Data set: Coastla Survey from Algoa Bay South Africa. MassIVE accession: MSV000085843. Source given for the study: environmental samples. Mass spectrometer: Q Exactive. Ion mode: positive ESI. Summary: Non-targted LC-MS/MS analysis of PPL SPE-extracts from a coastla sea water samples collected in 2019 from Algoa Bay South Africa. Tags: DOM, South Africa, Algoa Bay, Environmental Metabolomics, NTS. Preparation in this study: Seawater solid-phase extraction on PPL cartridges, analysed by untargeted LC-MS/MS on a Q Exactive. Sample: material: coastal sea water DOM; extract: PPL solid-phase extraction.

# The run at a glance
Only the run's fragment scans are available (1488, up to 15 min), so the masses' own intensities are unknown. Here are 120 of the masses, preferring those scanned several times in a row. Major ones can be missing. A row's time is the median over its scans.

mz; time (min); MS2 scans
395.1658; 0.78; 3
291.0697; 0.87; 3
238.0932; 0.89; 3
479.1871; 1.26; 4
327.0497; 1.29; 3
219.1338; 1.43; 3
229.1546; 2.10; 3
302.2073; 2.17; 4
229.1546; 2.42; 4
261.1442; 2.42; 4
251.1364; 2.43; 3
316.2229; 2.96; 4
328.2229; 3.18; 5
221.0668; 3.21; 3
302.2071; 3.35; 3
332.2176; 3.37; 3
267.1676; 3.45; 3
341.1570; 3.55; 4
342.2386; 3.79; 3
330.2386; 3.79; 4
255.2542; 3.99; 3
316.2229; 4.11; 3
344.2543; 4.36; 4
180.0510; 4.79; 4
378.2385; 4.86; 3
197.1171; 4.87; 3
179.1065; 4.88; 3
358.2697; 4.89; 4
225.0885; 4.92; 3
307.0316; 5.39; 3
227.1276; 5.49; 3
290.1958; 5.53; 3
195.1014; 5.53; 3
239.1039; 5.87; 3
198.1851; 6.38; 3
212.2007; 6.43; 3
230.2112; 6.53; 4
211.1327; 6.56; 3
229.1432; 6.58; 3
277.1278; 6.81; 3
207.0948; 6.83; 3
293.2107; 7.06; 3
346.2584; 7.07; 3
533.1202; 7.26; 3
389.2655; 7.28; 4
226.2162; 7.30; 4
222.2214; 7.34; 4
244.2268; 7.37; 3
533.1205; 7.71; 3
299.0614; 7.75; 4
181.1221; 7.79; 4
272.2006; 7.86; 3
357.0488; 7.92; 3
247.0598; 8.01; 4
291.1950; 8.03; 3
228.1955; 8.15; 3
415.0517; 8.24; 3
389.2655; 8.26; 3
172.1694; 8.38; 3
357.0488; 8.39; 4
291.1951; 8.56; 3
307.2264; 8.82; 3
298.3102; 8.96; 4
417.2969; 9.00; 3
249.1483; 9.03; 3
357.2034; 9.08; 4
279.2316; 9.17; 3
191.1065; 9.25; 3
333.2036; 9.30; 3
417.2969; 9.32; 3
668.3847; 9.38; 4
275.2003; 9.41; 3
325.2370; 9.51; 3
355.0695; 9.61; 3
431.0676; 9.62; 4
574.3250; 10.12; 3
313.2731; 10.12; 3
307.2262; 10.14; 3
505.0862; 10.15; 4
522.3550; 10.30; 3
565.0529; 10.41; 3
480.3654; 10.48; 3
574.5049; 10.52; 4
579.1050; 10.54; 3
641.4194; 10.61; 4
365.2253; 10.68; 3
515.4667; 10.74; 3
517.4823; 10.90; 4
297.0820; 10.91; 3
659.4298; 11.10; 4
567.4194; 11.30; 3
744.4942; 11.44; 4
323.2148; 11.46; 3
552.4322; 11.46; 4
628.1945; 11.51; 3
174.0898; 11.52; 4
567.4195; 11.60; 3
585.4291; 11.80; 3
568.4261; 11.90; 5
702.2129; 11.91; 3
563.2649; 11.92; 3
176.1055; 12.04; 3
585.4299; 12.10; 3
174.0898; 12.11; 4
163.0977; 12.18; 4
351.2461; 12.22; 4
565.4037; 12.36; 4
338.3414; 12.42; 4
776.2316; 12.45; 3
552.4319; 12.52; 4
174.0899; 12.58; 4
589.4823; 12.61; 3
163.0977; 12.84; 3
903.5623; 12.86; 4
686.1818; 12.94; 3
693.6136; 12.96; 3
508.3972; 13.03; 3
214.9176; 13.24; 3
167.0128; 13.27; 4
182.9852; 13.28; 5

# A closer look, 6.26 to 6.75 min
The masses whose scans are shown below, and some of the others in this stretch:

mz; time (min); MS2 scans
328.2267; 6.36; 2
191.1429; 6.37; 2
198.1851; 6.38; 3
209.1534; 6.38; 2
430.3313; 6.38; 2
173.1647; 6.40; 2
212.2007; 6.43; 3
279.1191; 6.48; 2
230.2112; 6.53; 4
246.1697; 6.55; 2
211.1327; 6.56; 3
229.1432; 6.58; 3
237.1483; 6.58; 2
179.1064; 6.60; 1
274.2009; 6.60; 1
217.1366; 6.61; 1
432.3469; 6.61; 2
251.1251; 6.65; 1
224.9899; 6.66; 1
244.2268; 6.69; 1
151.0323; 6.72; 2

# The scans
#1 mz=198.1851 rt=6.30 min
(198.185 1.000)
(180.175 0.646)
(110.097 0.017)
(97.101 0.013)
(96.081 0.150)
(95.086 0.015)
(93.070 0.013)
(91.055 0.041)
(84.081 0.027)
Ion C12H24NO+, likely [M+H]+ of C12H23NO; structure open.
Peak assignments:
198.185: C12H24NO+ precursor
180.175: C12H22N+ (H2O lost)
96.081: C6H10N+ (C6H14O lost)
91.055: C7H7+
84.081: C5H10N+ (C7H14O lost)

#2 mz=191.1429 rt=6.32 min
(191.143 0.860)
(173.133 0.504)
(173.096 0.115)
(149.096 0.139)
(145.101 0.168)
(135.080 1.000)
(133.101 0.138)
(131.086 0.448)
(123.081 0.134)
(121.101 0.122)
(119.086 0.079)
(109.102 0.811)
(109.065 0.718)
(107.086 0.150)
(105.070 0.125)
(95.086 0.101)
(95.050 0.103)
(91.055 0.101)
Ion formula C13H19O+; adduct and structure open.
Peak assignments:
191.143: C13H19O+ precursor
173.133: C13H17+ (H2O lost)
149.096: C10H13O+ (C3H6 lost)
145.101: C11H13+ (C2H6O lost)
135.080: C9H11O+ (C4H8 lost)
133.101: C10H13+ (C3H6O lost)
131.086: C10H11+ (C3H8O lost)
123.081: C8H11O+ (C5H8 lost)
121.101: C9H13+ (C4H6O lost)
119.086: C9H11+ (C4H8O lost)
109.102: C8H13+ (C5H6O lost)
109.065: C7H9O+ (C6H10 lost)
107.086: C8H11+ (C5H8O lost)
105.070: C8H9+ (C5H10O lost)
95.086: C7H11+ (C6H8O lost)
95.050: C6H7O+ (C7H12 lost)
91.055: C7H7+ (C6H12O lost)

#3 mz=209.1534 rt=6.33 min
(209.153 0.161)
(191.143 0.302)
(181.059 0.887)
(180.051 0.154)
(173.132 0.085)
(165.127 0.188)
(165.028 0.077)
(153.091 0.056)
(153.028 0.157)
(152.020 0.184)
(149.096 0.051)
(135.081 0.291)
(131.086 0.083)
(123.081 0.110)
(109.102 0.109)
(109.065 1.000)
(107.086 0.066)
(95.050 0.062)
Ion formula C13H21O2+; adduct and structure open.
Peak assignments:
209.153: C13H21O2+ precursor
191.143: C13H19O+ (H2O lost)
173.132: C13H17+ (2 H2O lost)
165.127: C11H17O+ (C2H4O lost)
153.091: C9H13O2+ (C4H8 lost)
149.096: C10H13O+ (C3H8O lost)
135.081: C9H11O+ (C4H10O lost)
131.086: C10H11+
123.081: C8H11O+ (C5H10O lost)
109.102: C8H13+ (C5H8O2 lost)
109.065: C7H9O+ (C6H12O lost)
107.086: C8H11+ (C5H10O2 lost)
95.050: C6H7O+ (C7H14O lost)

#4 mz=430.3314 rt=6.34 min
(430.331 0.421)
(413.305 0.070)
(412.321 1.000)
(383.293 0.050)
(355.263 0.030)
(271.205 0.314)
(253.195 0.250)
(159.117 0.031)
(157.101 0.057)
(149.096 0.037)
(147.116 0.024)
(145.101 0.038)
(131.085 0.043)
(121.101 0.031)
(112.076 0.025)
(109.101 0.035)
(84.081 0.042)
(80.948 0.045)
Ion formula C27H44NO3+; adduct and structure open. Class: Steroids and steroid derivatives.
Peak assignments:
430.331: C27H44NO3+ precursor
413.305: C27H41O3+ (NH3 lost)
412.321: C27H42NO2+ (H2O lost)
271.205: C19H27O+ (C8H17NO2 lost)
253.195: C19H25+ (C8H19NO3 lost)
157.101: C12H13+
131.085: C10H11+
84.081: C5H10N+

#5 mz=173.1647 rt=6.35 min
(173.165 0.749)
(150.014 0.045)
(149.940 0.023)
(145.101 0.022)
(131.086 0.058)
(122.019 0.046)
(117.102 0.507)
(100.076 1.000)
Ion C9H21N2O+, likely [M+H]+ of C9H20N2O; structure open.
Peak assignments:
173.165: C9H21N2O+ precursor
117.102: C5H13N2O+ (C4H8 lost)
100.076: C5H10NO+ (C4H11N lost)

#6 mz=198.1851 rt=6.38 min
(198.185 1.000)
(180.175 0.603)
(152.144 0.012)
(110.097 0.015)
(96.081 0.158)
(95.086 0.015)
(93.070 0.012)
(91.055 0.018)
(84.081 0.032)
Ion C12H24NO+, likely [M+H]+ of C12H23NO; structure open.
Peak assignments:
198.185: C12H24NO+ precursor
180.175: C12H22N+ (H2O lost)
96.081: C6H10N+ (C6H14O lost)
84.081: C5H10N+ (C7H14O lost)

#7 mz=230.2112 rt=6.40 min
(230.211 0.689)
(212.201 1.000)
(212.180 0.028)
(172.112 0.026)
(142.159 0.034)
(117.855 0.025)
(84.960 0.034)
Ion C13H28NO2+, likely [M+H]+ of C13H27NO2; structure open.
Peak assignments:
230.211: C13H28NO2+ precursor
212.201: C13H26NO+ (H2O lost)

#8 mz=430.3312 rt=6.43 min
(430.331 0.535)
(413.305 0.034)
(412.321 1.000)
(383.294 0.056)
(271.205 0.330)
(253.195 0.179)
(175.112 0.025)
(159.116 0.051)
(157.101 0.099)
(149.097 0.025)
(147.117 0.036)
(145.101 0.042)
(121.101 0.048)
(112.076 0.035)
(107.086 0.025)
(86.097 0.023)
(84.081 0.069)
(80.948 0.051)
Ion formula C27H44NO3+; adduct and structure open. Class: Steroids and steroid derivatives.
Peak assignments:
430.331: C27H44NO3+ precursor
412.321: C27H42NO2+ (H2O lost)
383.294: C26H39O2+ (CH5NO lost)
271.205: C19H27O+ (C8H17NO2 lost)
253.195: C19H25+ (C8H19NO3 lost)
159.116: C12H15+
157.101: C12H13+
145.101: C11H13+
121.101: C9H13+
84.081: C5H10N+

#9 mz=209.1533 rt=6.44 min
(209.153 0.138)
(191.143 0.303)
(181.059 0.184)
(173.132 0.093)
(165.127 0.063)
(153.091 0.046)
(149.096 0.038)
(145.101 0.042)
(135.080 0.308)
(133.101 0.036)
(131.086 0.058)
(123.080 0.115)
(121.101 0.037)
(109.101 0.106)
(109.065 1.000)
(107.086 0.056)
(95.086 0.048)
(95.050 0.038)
Ion formula C13H21O2+; adduct and structure open.
Peak assignments:
209.153: C13H21O2+ precursor
191.143: C13H19O+ (H2O lost)
173.132: C13H17+ (2 H2O lost)
165.127: C11H17O+ (C2H4O lost)
153.091: C9H13O2+ (C4H8 lost)
145.101: C11H13+
135.080: C9H11O+ (C4H10O lost)
131.086: C10H11+
123.080: C8H11O+ (C5H10O lost)
109.101: C8H13+ (C5H8O2 lost)
109.065: C7H9O+ (C6H12O lost)
107.086: C8H11+ (C5H10O2 lost)
95.086: C7H11+ (C6H10O2 lost)

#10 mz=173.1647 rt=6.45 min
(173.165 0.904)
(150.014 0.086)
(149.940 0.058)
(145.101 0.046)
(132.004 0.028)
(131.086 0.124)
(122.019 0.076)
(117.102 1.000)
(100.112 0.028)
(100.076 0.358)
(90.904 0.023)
Ion C9H21N2O+, likely [M+H]+ of C9H20N2O; structure open.
Peak assignments:
173.165: C9H21N2O+ precursor
117.102: C5H13N2O+ (C4H8 lost)
100.076: C5H10NO+ (C4H11N lost)

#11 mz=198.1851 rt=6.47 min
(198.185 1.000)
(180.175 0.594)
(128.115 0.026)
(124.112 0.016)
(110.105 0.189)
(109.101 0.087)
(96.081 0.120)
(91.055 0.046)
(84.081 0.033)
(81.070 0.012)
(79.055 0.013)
Ion C12H24NO+, likely [M+H]+ of C12H23NO; structure open.
Peak assignments:
198.185: C12H24NO+ precursor
180.175: C12H22N+ (H2O lost)
109.101: C8H13+ (C4H11NO lost)
96.081: C6H10N+ (C6H14O lost)
91.055: C7H7+
84.081: C5H10N+ (C7H14O lost)

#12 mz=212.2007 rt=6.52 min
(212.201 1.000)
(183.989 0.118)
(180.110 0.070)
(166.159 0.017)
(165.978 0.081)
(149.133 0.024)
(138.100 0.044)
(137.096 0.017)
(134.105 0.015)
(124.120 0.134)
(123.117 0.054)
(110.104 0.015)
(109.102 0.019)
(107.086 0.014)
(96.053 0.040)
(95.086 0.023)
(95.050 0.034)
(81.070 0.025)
Ion formula probably C13H26NO+. A better scan would help confirm this.

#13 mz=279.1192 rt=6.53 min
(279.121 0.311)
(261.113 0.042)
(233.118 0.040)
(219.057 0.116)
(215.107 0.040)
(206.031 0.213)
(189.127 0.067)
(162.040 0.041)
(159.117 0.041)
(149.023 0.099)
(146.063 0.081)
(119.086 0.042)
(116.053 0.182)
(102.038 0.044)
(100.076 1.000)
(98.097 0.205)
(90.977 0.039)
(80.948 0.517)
By mass alone: 100.076 C5H10NO+.

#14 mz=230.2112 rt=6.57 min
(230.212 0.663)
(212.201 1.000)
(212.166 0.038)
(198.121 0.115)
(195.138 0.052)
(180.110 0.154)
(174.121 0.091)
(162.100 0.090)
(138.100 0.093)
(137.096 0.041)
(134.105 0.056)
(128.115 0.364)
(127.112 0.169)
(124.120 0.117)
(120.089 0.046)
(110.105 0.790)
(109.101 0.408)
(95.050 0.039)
Ion formula C13H28NO2+; adduct and structure open.
Peak assignments:
230.212: C13H28NO2+ precursor
212.201: C13H26NO+ (H2O lost)
127.112: C8H15O+ (C5H13NO lost)
109.101: C8H13+

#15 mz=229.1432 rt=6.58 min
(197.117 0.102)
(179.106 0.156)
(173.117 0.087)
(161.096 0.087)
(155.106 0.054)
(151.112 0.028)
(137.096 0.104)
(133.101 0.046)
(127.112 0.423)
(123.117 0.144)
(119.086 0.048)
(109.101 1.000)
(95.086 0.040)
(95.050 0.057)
Ion C12H21O4+, likely [M+H]+ of C12H20O4; structure open. Class: Keto acids and derivatives.
Peak assignments:
197.117: C11H17O3+ (CH4O lost)
179.106: C11H15O2+
173.117: C9H17O3+ (C3H4O lost)
161.096: C11H13O+
155.106: C9H15O2+ (C3H6O2 lost)
137.096: C9H13O+ (C3H8O3 lost)
133.101: C10H13+
127.112: C8H15O+ (C4H6O3 lost)
123.117: C9H15+ (C3H6O4 lost)
119.086: C9H11+
109.101: C8H13+ (C4H8O4 lost)
95.086: C7H11+ (C5H10O4 lost)
95.050: C6H7O+ (C6H14O3 lost)

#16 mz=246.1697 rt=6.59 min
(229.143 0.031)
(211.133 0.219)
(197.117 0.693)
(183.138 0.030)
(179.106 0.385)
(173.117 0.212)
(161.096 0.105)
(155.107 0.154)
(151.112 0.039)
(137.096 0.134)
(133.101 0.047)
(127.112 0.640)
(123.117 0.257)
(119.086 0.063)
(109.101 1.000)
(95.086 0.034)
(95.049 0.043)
Comes out with scan 15, and the two masses fit one molecule, C12H20O4, as [M+H]+ there and [M+NH4]+ here. The ion is then C12H24NO4+.
Peak assignments:
211.133: C12H19O3+ (H2O + NH3 lost)
197.117: C11H17O3+
179.106: C11H15O2+
173.117: C9H17O3+ (C3H7NO lost)
161.096: C11H13O+
155.107: C9H15O2+ (C3H9NO2 lost)
137.096: C9H13O+
133.101: C10H13+
127.112: C8H15O+ (C4H9NO3 lost)
123.117: C9H15+ (C3H9NO4 lost)
119.086: C9H11+
109.101: C8H13+ (C4H11NO4 lost)
95.049: C6H7O+

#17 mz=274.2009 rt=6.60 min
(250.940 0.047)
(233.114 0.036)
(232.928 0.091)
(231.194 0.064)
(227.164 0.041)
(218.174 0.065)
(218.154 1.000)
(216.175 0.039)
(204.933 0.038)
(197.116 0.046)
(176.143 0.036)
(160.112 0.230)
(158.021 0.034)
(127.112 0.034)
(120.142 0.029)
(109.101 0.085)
Ion formula C14H28NO4+; adduct and structure open. A better scan would help confirm this.

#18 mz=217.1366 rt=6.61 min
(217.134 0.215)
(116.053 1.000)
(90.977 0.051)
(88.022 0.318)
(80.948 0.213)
Ion C10H21N2OS+, likely [M+H]+ of C10H20N2OS; structure open.
Peak assignments:
116.053: C5H10NS+ (C5H11NO lost)
88.022: C3H6NS+ (C7H15NO lost)

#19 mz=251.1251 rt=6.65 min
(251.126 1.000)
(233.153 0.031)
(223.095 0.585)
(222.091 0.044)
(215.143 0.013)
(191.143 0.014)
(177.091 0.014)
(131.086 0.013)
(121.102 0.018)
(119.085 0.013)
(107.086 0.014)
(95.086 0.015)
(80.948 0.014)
Comes out with scan 15, and the two masses fit one molecule, C12H20O4, as [M+H]+ there and [M+Na]+ here. That would make the ion C12H20NaO4+.
Peak assignments:
251.126: C12H20NaO4+ precursor
223.095: C10H16NaO4+ (C2H4 lost)

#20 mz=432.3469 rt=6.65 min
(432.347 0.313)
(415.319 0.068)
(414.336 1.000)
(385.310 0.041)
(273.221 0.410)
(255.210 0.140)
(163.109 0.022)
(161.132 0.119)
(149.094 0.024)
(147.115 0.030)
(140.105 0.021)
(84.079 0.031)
Ion C27H46NO3+, likely [M+H]+ of C27H45NO3; structure open. Class: Steroids and steroid derivatives.
Peak assignments:
432.347: C27H46NO3+ precursor
414.336: C27H44NO2+ (H2O lost)
385.310: C26H41O2+ (CH5NO lost)
273.221: C19H29O+ (C8H17NO2 lost)
255.210: C19H27+ (C8H19NO3 lost)
161.132: C12H17+
Candidates for C27H45NO3 [M+H]+, with the chance of each:
CC1CNC2(OC3CC4C5CCC6CC(O)CCC6(C)C5CCC4(C)C3C2C)C(O)C1: 0.10
other: 0.90

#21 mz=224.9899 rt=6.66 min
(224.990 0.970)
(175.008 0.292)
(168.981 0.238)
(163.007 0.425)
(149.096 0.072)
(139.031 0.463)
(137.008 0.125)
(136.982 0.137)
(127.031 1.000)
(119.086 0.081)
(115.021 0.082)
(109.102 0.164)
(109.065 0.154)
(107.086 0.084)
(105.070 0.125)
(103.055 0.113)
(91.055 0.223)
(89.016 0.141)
Ion formula probably C8H11Cl2OS+.
Peak assignments:
224.990: C8H11Cl2OS+ precursor
175.008: C8H9Cl2+ (H2OS lost)
163.007: C7H9Cl2+ (CH2OS lost)
139.031: C8H8Cl+
136.982: C4H6ClOS+ (C4H5Cl lost)
127.031: C7H8Cl+ (CH3ClOS lost)
115.021: C5H7OS+ (C3H4Cl2 lost)
109.065: C7H9O+ (CH2Cl2S lost)
107.086: C8H11+ (Cl2OS lost)
105.070: C8H9+
103.055: C8H7+
91.055: C7H7+
89.016: C4H6Cl+ (C4H5ClOS lost)

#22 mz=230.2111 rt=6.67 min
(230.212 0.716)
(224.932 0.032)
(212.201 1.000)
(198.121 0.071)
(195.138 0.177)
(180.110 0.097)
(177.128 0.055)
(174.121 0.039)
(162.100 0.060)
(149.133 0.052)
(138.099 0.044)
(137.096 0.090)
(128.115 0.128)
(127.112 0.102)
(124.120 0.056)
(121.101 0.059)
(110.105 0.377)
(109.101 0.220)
Ion formula C13H28NO2+; adduct and structure open.
Peak assignments:
230.212: C13H28NO2+ precursor
212.201: C13H26NO+ (H2O lost)
149.133: C11H17+
127.112: C8H15O+ (C5H13NO lost)
121.101: C9H13+
109.101: C8H13+

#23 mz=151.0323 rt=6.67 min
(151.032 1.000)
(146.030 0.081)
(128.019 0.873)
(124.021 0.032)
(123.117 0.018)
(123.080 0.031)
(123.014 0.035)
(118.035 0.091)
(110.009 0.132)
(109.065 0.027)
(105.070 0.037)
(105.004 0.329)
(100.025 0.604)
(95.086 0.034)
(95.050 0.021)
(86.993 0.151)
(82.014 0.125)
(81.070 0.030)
Ion formula probably C7H7N2S+. Possibly formed in the source. Some main peaks are unassigned, so the spectrum may be mixed.

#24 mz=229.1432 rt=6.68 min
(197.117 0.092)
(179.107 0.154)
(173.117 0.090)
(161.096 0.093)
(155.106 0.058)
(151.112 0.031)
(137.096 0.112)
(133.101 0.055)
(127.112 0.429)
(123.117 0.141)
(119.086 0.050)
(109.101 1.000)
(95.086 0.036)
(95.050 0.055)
Ion C12H21O4+, likely [M+H]+ of C12H20O4; structure open. Class: Keto acids and derivatives.
Peak assignments:
197.117: C11H17O3+ (CH4O lost)
179.107: C11H15O2+
173.117: C9H17O3+ (C3H4O lost)
161.096: C11H13O+
155.106: C9H15O2+ (C3H6O2 lost)
137.096: C9H13O+ (C3H8O3 lost)
133.101: C10H13+
127.112: C8H15O+ (C4H6O3 lost)
123.117: C9H15+ (C3H6O4 lost)
119.086: C9H11+
109.101: C8H13+ (C4H8O4 lost)
95.050: C6H7O+ (C6H14O3 lost)

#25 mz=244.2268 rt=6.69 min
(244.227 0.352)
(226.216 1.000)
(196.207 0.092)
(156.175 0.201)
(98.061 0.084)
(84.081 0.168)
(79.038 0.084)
Ion C14H30NO2+, likely [M+H]+ of C14H29NO2; structure open.
Peak assignments:
244.227: C14H30NO2+ precursor
226.216: C14H28NO+ (H2O lost)
196.207: C13H26N+ (CH4O2 lost)
156.175: C10H22N+ (C4H8O2 lost)
98.061: C5H8NO+
84.081: C5H10N+ (C9H20O2 lost)
Candidates for C14H29NO2 [M+H]+, with the chance of each:
3-dehydrotetradecasphinganine, CCCCCCCCCCCC(=O)C(N)CO: 0.11
other: 0.89

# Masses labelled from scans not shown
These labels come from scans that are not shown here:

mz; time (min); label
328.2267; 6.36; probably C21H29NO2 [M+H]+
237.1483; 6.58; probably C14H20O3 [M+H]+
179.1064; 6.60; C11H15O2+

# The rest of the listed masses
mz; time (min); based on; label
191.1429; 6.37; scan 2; C13H19O+
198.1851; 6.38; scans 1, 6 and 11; probably C12H23NO [M+H]+
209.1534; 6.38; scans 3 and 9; C13H21O2+
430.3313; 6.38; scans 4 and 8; C27H44NO3+
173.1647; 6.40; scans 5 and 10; probably C9H20N2O [M+H]+
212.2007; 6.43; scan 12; tentatively C13H26NO+
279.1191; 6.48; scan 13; not assigned
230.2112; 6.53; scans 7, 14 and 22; probably C13H27NO2 [M+H]+
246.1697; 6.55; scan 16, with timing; probably [M+NH4]+ of the molecule that gives 229.1432 (C12H20O4)
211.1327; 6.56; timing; probably [M+H-H2O]+ of the molecule that gives 229.1432 (C12H20O4)
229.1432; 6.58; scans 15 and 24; probably C12H20O4 [M+H]+
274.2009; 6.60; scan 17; probably C14H28NO4+
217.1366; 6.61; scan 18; probably C10H20N2OS [M+H]+
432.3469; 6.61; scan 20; probably C27H45NO3 [M+H]+
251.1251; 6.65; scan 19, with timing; probably [M+Na]+ of the molecule that gives 229.1432 (C12H20O4)
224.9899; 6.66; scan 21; tentatively C8H11Cl2OS+
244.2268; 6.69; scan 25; probably C14H29NO2 [M+H]+
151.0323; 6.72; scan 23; tentatively C7H7N2S+ (the spectrum may be mixed)

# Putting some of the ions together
- At 6.58 min, 4 masses probably come from one molecule, C12H20O4: 229.1432 [M+H]+, 251.1251 [M+Na]+, 246.1697 [M+NH4]+ and 211.1327 [M+H-H2O]+.